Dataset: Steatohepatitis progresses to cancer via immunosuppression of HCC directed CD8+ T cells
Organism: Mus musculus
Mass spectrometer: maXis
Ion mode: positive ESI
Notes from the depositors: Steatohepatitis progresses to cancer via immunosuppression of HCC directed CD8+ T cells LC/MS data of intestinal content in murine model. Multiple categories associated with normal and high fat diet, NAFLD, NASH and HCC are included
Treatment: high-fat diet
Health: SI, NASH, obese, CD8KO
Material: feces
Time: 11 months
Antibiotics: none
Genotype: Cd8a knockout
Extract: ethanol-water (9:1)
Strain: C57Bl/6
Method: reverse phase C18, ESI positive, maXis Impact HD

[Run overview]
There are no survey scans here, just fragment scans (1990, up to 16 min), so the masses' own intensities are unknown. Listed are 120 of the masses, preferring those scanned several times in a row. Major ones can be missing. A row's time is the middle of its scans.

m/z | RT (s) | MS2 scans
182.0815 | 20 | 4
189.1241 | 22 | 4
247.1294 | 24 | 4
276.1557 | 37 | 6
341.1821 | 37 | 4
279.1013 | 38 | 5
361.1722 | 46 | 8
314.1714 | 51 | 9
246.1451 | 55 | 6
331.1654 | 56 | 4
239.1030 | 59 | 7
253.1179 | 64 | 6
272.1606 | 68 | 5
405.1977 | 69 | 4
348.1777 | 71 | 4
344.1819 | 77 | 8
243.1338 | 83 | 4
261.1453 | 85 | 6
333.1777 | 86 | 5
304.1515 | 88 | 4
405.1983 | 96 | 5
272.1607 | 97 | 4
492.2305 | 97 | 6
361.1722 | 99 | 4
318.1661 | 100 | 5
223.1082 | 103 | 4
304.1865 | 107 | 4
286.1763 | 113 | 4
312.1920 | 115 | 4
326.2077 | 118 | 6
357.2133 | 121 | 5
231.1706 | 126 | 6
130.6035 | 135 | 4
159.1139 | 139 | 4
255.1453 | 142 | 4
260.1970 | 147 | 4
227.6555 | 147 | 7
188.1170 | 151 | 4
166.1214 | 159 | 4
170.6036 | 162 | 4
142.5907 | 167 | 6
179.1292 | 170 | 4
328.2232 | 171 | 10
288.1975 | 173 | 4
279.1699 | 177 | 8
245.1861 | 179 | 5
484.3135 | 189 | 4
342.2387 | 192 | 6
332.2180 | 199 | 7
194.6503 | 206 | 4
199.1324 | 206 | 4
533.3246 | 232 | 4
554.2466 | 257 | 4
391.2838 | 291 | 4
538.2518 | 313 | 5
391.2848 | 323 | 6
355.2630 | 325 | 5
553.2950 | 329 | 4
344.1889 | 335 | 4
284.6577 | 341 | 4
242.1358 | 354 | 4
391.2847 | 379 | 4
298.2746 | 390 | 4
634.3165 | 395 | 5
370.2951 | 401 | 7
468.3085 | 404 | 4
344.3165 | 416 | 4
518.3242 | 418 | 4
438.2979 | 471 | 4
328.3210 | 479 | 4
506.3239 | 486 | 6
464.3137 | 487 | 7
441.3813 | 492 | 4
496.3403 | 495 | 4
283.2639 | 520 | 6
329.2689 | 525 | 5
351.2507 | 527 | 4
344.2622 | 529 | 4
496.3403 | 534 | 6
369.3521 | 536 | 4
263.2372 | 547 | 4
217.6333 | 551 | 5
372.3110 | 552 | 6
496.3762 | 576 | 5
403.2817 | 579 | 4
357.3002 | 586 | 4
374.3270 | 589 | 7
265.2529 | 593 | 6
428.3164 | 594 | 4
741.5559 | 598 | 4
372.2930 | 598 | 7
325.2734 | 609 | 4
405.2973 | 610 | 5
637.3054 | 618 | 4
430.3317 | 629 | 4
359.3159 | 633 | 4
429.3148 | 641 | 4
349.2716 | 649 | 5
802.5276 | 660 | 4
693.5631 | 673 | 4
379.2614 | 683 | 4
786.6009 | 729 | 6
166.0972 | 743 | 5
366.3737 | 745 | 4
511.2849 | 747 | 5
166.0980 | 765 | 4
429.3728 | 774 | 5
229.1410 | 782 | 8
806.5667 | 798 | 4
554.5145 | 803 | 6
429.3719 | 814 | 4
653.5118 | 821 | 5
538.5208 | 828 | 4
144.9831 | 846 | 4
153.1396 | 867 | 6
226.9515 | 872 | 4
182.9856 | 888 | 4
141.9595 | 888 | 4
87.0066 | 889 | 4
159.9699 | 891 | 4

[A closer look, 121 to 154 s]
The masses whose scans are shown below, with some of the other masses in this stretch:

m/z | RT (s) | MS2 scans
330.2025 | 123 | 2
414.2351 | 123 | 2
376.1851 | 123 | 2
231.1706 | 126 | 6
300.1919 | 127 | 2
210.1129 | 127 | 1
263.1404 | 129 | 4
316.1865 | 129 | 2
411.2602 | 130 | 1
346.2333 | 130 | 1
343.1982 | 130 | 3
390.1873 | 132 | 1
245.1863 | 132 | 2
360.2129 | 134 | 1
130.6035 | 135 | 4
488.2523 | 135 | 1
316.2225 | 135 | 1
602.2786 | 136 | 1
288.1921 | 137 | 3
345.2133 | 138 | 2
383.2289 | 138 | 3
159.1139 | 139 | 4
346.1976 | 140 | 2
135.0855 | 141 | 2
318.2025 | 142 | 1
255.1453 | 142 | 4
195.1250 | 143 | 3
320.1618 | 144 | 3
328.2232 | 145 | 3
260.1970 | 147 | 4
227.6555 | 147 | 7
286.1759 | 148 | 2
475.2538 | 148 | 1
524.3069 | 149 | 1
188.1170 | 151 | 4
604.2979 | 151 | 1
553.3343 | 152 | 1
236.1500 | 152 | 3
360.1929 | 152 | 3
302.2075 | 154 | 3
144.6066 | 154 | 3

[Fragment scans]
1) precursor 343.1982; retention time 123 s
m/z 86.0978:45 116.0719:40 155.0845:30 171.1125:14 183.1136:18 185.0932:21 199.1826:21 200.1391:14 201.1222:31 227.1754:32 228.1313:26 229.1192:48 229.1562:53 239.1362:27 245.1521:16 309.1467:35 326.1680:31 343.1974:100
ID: Likely formula C15H26N4O5 ([M+H]+, ion C15H27N4O5+).
Assigned peaks:
- 343.1974: C15H27N4O5+ (precursor)
- 245.1521: C14H19N3O+•
- 239.1362: C7H19N4O5+ (C8H8 lost)
- 229.1562: C11H21N2O3+ (C4H6N2O2 lost)
- 229.1192: C10H17N2O4+ (C5H10N2O lost)
- 227.1754: C12H23N2O2+ (C3H4N2O3 lost)
- 200.1391: C9H18N3O2+ (C6H9NO3 lost)
- 185.0932: C8H13N2O3+ (C7H14N2O2 lost)
- 183.1136: C9H15N2O2+ (C6H12N2O3 lost)
- 171.1125: C8H15N2O2+ (C7H12N2O3 lost)
- 116.0719: C5H10NO2+
Possible structures for C15H26N4O5 [M+H]+ (probability):
- Asn-Pro-Ile, CCC(C)C(NC(=O)C1CCCN1C(=O)C(N)CC(N)=O)C(=O)O (0.04)
- Asn-Ile-Pro, CCC(C)C(NC(=O)C(N)CC(N)=O)C(=O)N1CCCC1C(=O)O (0.04)
- Asn-Pro-Leu, CC(C)CC(NC(=O)C1CCCN1C(=O)C(N)CC(N)=O)C(=O)O (0.03)
- something else (0.89)

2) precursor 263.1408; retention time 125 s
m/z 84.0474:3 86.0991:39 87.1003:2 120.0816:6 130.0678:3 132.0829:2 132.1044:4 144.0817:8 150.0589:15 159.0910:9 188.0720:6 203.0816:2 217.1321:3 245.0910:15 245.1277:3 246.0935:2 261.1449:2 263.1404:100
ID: Small ions: 144.0817 C10H10N+, 120.0816 C8H10N+. Often a marker: 120.0816 (phenylalanine immonium); isomers are possible.

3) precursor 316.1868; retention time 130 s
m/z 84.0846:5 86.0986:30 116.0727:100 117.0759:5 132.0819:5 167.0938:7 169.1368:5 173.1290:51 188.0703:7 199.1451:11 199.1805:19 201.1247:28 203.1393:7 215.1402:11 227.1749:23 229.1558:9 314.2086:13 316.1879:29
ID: Likely formula C14H25N3O5 ([M+H]+, ion C14H26N3O5+).

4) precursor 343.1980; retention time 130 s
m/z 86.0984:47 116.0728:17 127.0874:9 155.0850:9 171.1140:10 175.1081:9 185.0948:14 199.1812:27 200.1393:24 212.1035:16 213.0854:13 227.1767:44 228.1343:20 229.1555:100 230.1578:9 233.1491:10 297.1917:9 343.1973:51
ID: Likely formula C15H26N4O5 ([M+H]+, ion C15H27N4O5+).
Assigned peaks:
- 343.1973: C15H27N4O5+ (precursor)
- 297.1917: C14H25N4O3+ (CH2O2 lost)
- 229.1555: C11H21N2O3+ (C4H6N2O2 lost)
- 228.1343: C10H18N3O3+ (C5H9NO2 lost)
- 227.1767: C12H23N2O2+ (C3H4N2O3 lost)
- 212.1035: C9H14N3O3+ (C6H13NO2 lost)
- 200.1393: C9H18N3O2+ (C6H9NO3 lost)
- 199.1812: C11H23N2O+ (C4H4N2O4 lost)
- 185.0948: C11H11N3+•
- 175.1081: C7H15N2O3+ (C8H12N2O2 lost)
- 171.1140: C8H15N2O2+ (C7H12N2O3 lost)
- 127.0874: C6H11N2O+

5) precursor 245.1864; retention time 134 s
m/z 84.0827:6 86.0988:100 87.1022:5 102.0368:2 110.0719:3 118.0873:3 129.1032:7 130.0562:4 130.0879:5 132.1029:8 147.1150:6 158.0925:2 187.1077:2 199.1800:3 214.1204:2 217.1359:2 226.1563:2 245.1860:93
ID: Ion formula C12H25N2O3+; adduct and structure open. This scan alone may not settle the call.

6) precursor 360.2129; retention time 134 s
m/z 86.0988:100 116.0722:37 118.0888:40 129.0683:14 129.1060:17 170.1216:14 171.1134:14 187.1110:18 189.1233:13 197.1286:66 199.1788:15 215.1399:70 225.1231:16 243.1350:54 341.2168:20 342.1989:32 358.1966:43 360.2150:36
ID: Ion formula C16H30N3O6+; adduct and structure open. This scan alone may not settle the call.

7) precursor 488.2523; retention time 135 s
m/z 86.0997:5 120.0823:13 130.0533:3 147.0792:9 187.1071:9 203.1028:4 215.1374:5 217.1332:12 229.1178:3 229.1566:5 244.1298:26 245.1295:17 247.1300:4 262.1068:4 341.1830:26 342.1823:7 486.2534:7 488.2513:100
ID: Unknown.

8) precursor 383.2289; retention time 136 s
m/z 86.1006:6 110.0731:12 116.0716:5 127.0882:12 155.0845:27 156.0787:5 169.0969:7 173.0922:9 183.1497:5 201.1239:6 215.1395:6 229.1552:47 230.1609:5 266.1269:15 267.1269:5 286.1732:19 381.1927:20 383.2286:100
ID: Likely formula C18H30N4O5 ([M+H]+, ion C18H31N4O5+). Likely class: Polypeptides. This scan alone may not settle the call.
Assigned peaks:
- 383.2286: C18H31N4O5+ (precursor)
- 267.1269: C17H17NO2+•
- 266.1269: C13H18N2O4+•
- 229.1552: C11H21N2O3+ (C7H10N2O2 lost)
- 215.1395: C10H19N2O3+ (C8H12N2O2 lost)
- 201.1239: C9H17N2O3+ (C9H14N2O2 lost)
- 183.1497: C10H19N2O+
- 173.0922: C7H13N2O3+
- 169.0969: C8H13N2O2+
- 116.0716: C5H10NO2+
Possible structures for C18H30N4O5 [M+H]+ (probability):
- CCC(C)C(NC(=O)C1CCCN1C(=O)CNC(=O)C1CCCN1)C(=O)O (in silico) (0.08)
- CC(C)CC(NC(=O)C1CCCN1C(=O)CNC(=O)C1CCCN1)C(=O)O (in silico) (0.04)
- something else (0.88)

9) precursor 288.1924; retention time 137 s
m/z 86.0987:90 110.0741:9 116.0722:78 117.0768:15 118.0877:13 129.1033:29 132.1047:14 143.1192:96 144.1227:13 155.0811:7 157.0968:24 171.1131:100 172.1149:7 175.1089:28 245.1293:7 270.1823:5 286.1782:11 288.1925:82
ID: Likely formula C13H25N3O4 ([M+H]+, ion C13H26N3O4+). This scan alone may not settle the call.
Assigned peaks:
- 288.1925: C13H26N3O4+ (precursor)
- 270.1823: C13H24N3O3+ (H2O lost)
- 175.1089: C7H15N2O3+ (C6H11NO lost)
- 171.1131: C8H15N2O2+ (C5H11NO2 lost)
- 157.0968: C7H13N2O2+ (C6H13NO2 lost)
- 143.1192: C7H15N2O+ (C6H11NO3 lost)
- 129.1033: C6H13N2O+ (C7H13NO3 lost)
Possible structures for C13H25N3O4 [M+H]+ (probability):
- Gly-Ile-Val, CCC(C)C(NC(=O)CN)C(=O)NC(C(=O)O)C(C)C (0.12)
- Val-Gly-Ile, CCC(C)C(NC(=O)CNC(=O)C(N)C(C)C)C(=O)O (0.07)
- Gly-Val-Ile, CCC(C)C(NC(=O)C(NC(=O)CN)C(C)C)C(=O)O (0.04)
- Ile-Gly-Val, CCC(C)C(N)C(=O)NCC(=O)NC(C(=O)O)C(C)C (0.03)
- Val-Gly-Leu, CC(C)CC(NC(=O)CNC(=O)C(N)C(C)C)C(=O)O (0.03)
- something else (0.71)

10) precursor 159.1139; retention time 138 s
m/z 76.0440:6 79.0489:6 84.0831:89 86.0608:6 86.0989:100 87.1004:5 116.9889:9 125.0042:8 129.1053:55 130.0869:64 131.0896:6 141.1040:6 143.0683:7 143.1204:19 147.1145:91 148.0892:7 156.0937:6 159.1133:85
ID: Ion formula C7H15N2O2+; adduct and structure open. Possibly formed in the source. Much of the strong signal is not assigned to this ion.

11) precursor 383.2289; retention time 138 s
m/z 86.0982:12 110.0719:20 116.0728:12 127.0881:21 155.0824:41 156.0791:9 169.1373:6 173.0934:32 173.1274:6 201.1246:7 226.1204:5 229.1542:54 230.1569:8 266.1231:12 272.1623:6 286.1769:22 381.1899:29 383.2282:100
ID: Ion formula C18H31N4O5+; adduct and structure open. This scan alone may not settle the call.

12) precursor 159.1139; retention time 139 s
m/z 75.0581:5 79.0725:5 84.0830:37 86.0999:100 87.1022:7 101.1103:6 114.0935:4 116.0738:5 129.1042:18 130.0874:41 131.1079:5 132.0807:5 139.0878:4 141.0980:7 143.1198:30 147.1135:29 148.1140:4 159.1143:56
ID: Ion formula C7H15N2O2+; adduct and structure open. Possibly formed in the source. Much of the strong signal is not assigned to this ion.

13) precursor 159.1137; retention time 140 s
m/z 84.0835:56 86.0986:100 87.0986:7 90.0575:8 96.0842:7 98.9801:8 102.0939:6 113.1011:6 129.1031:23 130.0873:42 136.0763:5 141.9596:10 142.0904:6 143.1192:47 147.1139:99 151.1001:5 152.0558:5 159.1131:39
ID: Tentative composition C7H15N2O2+. Possibly formed in the source.

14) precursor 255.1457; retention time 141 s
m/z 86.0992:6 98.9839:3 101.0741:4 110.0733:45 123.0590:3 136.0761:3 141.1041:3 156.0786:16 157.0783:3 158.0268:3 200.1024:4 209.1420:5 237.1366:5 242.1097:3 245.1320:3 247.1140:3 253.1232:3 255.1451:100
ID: Likely formula C11H18N4O3 ([M+H]+, ion C11H19N4O3+). Likely class: Carboxylic acids and derivatives.
Assigned peaks:
- 255.1451: C11H19N4O3+ (precursor)
- 237.1366: C11H17N4O2+ (H2O lost)
- 136.0761: C8H10NO+ (C3H9N3O2 lost)
Possible structures for C11H18N4O3 [M+H]+ (probability):
- histidyl-dl-valine, CC(C)C(NC(=O)C(N)Cc1cnc[nH]1)C(=O)O (0.11)
- NCCCCC(=O)NC(Cc1cnc[nH]1)C(=O)O (in silico) (0.09)
- valylhistidine, CC(C)C(N)C(=O)NC(Cc1cnc[nH]1)C(=O)O (0.04)
- 2-(butylcarbamoylamino)-3-(1H-imidazol-5-yl)propanoic acid, CCCCNC(=O)NC(Cc1cnc[nH]1)C(=O)O (0.03)
- something else (0.73)

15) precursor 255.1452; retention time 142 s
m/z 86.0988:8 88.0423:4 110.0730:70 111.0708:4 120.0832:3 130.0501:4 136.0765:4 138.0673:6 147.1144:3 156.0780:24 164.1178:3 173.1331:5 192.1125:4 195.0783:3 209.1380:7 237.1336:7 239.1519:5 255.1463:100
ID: Likely formula C11H18N4O3 ([M+H]+, ion C11H19N4O3+). Likely class: Carboxylic acids and derivatives.
Assigned peaks:
- 255.1463: C11H19N4O3+ (precursor)
- 156.0780: C6H10N3O2+ (C5H9NO lost)
- 138.0673: C6H8N3O+ (C5H11NO2 lost)
- 136.0765: C8H10NO+ (C3H9N3O2 lost)
- 130.0501: C5H8NO3+ (C6H11N3 lost)
Possible structures for C11H18N4O3 [M+H]+ (probability):
- histidyl-dl-valine, CC(C)C(NC(=O)C(N)Cc1cnc[nH]1)C(=O)O (0.15)
- something else (0.85)

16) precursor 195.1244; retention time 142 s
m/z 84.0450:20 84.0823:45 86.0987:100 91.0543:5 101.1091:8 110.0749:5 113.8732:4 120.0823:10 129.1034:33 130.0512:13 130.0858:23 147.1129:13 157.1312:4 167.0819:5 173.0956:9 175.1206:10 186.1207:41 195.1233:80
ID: Small ions: 129.1034 C6H13N2O+, 84.0450 C4H6NO+. Often a marker: 84.0450 (glutamate or glutamine fragment); isomers are possible.

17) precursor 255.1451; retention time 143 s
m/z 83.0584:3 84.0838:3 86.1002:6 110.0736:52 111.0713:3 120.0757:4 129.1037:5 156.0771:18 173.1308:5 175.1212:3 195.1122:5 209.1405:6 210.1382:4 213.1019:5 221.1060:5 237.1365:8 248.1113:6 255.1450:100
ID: Likely formula C11H18N4O3 ([M+H]+, ion C11H19N4O3+). Likely class: Carboxylic acids and derivatives.
Assigned peaks:
- 255.1450: C11H19N4O3+ (precursor)
- 237.1365: C11H17N4O2+ (H2O lost)
- 209.1405: C10H17N4O+ (CH2O2 lost)
- 156.0771: C6H10N3O2+ (C5H9NO lost)
- 129.1037: C6H13N2O+ (C5H6N2O2 lost)

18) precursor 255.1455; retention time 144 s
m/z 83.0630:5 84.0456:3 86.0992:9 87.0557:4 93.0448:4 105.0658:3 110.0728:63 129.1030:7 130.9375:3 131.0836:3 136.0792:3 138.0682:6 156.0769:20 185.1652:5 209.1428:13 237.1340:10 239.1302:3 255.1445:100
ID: Likely formula C11H18N4O3 ([M+H]+, ion C11H19N4O3+). Likely class: Carboxylic acids and derivatives.
Assigned peaks:
- 255.1445: C11H19N4O3+ (precursor)
- 156.0769: C6H10N3O2+ (C5H9NO lost)
- 129.1030: C6H13N2O+ (C5H6N2O2 lost)
- 105.0658: C3H9N2O2+ (C8H10N2O lost)
- 93.0448: C5H5N2+ (C6H14N2O3 lost)
- 87.0557: C3H7N2O+ (C8H12N2O2 lost)
- 84.0456: C4H6NO+ (C7H13N3O2 lost)
Possible structures for C11H18N4O3 [M+H]+ (probability):
- histidyl-dl-valine, CC(C)C(NC(=O)C(N)Cc1cnc[nH]1)C(=O)O (0.08)
- valylhistidine, CC(C)C(N)C(=O)NC(Cc1cnc[nH]1)C(=O)O (0.05)
- CC(C)(C)NC(=O)NC(Cc1cnc[nH]1)C(=O)O (0.04)
- something else (0.83)

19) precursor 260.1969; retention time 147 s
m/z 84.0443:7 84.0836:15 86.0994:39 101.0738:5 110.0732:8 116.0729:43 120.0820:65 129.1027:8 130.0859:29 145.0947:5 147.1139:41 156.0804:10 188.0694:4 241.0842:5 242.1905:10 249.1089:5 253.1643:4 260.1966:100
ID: Small ions: 84.0443 C4H6NO+.

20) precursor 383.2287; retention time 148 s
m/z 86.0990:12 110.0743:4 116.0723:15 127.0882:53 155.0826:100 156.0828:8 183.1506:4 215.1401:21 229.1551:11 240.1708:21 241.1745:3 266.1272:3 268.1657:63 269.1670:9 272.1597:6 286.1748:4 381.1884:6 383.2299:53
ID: Likely formula C18H30N4O5 ([M+H]+, ion C18H31N4O5+). Likely class: Polypeptides.
Assigned peaks:
- 383.2299: C18H31N4O5+ (precursor)
- 268.1657: C13H22N3O3+ (C5H9NO2 lost)
- 240.1708: C12H22N3O2+ (C6H9NO3 lost)
- 229.1551: C11H21N2O3+ (C7H10N2O2 lost)
- 215.1401: C10H19N2O3+ (C8H12N2O2 lost)
- 183.1506: C10H19N2O+
- 155.0826: C7H11N2O2+
Possible structures for C18H30N4O5 [M+H]+ (probability):
- CCC(C)C(NC(=O)C1CCCN1C(=O)CN)C(=O)N1CCCC1C(=O)O (0.21)
- CC(C)CC(NC(=O)C1CCCN1C(=O)CN)C(=O)N1CCCC1C(=O)O (in silico) (0.08)
- something else (0.71)

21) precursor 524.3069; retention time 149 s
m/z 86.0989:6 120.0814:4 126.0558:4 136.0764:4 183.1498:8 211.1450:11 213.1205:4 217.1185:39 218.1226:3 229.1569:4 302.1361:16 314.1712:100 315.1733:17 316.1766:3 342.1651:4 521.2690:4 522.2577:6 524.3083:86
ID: Likely formula C25H41N5O7 ([M+H]+, ion C25H42N5O7+). Likely class: Polypeptides.
Assigned peaks:
- 524.3083: C25H42N5O7+ (precursor)
- 314.1712: C14H24N3O5+
- 302.1361: C12H20N3O6+
- 217.1185: C9H17N2O4+
- 213.1205: C5H17N4O5+
- 211.1450: C11H19N2O2+
- 183.1498: C10H19N2O+
- 126.0558: C6H8NO2+
Possible structures for C25H41N5O7 [M+H]+ (probability):
- CCC(C)C(NC(=O)C1CCCN1)C(=O)N1CCCC1C(=O)N1CCCC1C(=O)NC(C(=O)O)C(C)O (in silico) (0.16)
- CC(C)CC(NC(=O)C1CCCN1)C(=O)N1CCCC1C(=O)N1CCCC1C(=O)NC(C(=O)O)C(C)O (in silico) (0.08)
- something else (0.76)

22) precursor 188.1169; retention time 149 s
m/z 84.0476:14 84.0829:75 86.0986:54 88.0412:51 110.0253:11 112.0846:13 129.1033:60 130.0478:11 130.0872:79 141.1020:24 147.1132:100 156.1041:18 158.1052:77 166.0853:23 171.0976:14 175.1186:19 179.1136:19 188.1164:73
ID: Small ions: 147.1132 C6H15N2O2+, 130.0872 C6H12NO2+, 129.1033 C6H13N2O+.

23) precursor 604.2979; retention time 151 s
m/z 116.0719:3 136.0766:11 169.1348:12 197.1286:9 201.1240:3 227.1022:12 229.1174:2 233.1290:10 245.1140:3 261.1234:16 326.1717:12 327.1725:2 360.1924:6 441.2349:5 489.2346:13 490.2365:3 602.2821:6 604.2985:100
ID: Likely beta-casochemotide-1, CC(C)C(NC(=O)C1CCCN1C(=O)C(N)Cc1ccc(O)cc1)C(=O)NC(CCC(=O)O)C(=O)N1CCCC1C(=O)O or a close isomer (C29H41N5O9, [M+H]+). Likely class: Polypeptides.
Assigned peaks:
- 604.2985: C29H42N5O9+ (precursor)
- 489.2346: C24H33N4O7+ (C5H9NO2 lost)
- 441.2349: C20H33N4O7+ (C9H9NO2 lost)
- 360.1924: C19H26N3O4+
- 326.1717: C15H24N3O5+
- 261.1234: C14H17N2O3+
- 245.1140: C10H17N2O5+
- 233.1290: C13H17N2O2+
- 229.1174: C8H15N5O3+•
- 201.1240: C9H17N2O3+
- 197.1286: C10H17N2O2+
- 169.1348: C9H17N2O+
- 136.0766: C8H10NO+
- 116.0719: C5H10NO2+

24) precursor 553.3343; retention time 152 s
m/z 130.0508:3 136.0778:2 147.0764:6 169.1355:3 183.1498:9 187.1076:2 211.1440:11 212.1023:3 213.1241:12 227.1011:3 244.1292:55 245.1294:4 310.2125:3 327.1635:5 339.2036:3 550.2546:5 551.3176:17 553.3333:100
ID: Likely formula C26H44N6O7 ([M+H]+, ion C26H45N6O7+).
Assigned peaks:
- 553.3333: C26H45N6O7+ (precursor)
- 339.2036: C16H27N4O4+
- 327.1635: C9H23N6O7+
- 245.1294: C14H17N2O2+
- 244.1292: C10H18N3O4+
- 213.1241: C10H17N2O3+
- 211.1440: C11H19N2O2+
- 187.1076: C8H15N2O3+
- 183.1498: C10H19N2O+
- 147.0764: C5H11N2O3+
- 130.0508: C5H8NO3+

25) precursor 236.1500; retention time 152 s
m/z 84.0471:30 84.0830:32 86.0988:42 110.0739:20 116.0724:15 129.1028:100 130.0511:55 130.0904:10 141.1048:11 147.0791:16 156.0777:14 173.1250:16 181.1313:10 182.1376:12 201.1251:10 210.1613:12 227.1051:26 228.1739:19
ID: Small ions: 129.1028 C6H13N2O+.

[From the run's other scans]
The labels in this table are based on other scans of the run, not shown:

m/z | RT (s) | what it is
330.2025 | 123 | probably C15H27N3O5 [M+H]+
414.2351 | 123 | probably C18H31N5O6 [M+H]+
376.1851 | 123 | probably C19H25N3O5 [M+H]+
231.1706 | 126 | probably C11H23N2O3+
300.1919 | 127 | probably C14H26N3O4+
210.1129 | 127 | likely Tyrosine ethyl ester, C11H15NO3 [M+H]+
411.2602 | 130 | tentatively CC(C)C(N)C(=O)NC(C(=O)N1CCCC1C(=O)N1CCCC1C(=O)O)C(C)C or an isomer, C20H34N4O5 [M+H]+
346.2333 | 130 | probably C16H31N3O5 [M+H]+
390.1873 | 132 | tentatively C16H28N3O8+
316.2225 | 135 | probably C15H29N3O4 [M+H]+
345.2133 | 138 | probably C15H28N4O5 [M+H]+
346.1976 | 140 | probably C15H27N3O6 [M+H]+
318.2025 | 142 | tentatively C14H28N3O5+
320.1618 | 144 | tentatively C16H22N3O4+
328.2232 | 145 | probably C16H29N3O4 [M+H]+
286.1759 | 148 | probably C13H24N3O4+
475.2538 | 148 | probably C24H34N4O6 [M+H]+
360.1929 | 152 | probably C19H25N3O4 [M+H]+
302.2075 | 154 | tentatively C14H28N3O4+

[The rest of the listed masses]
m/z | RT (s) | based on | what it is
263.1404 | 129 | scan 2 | no label
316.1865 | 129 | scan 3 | probably C14H25N3O5 [M+H]+
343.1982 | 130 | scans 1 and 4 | probably C15H26N4O5 [M+H]+
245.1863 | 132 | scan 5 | probably C12H25N2O3+
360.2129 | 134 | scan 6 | probably C16H30N3O6+
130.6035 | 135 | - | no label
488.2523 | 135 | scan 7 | no label
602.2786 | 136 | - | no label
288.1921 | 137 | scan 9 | probably C13H25N3O4 [M+H]+
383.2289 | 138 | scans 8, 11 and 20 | probably C18H30N4O5 [M+H]+
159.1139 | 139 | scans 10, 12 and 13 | probably C7H15N2O2+ (the spectrum may be mixed)
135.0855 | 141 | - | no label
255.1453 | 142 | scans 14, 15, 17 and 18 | probably C11H18N4O3 [M+H]+
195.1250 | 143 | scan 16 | no label
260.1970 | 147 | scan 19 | no label
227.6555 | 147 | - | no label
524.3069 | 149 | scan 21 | probably C25H41N5O7 [M+H]+
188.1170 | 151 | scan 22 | no label
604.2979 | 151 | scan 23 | likely beta-casochemotide-1 or an isomer, C29H41N5O9 [M+H]+
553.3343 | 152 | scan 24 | probably C26H44N6O7 [M+H]+
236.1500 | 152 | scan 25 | no label
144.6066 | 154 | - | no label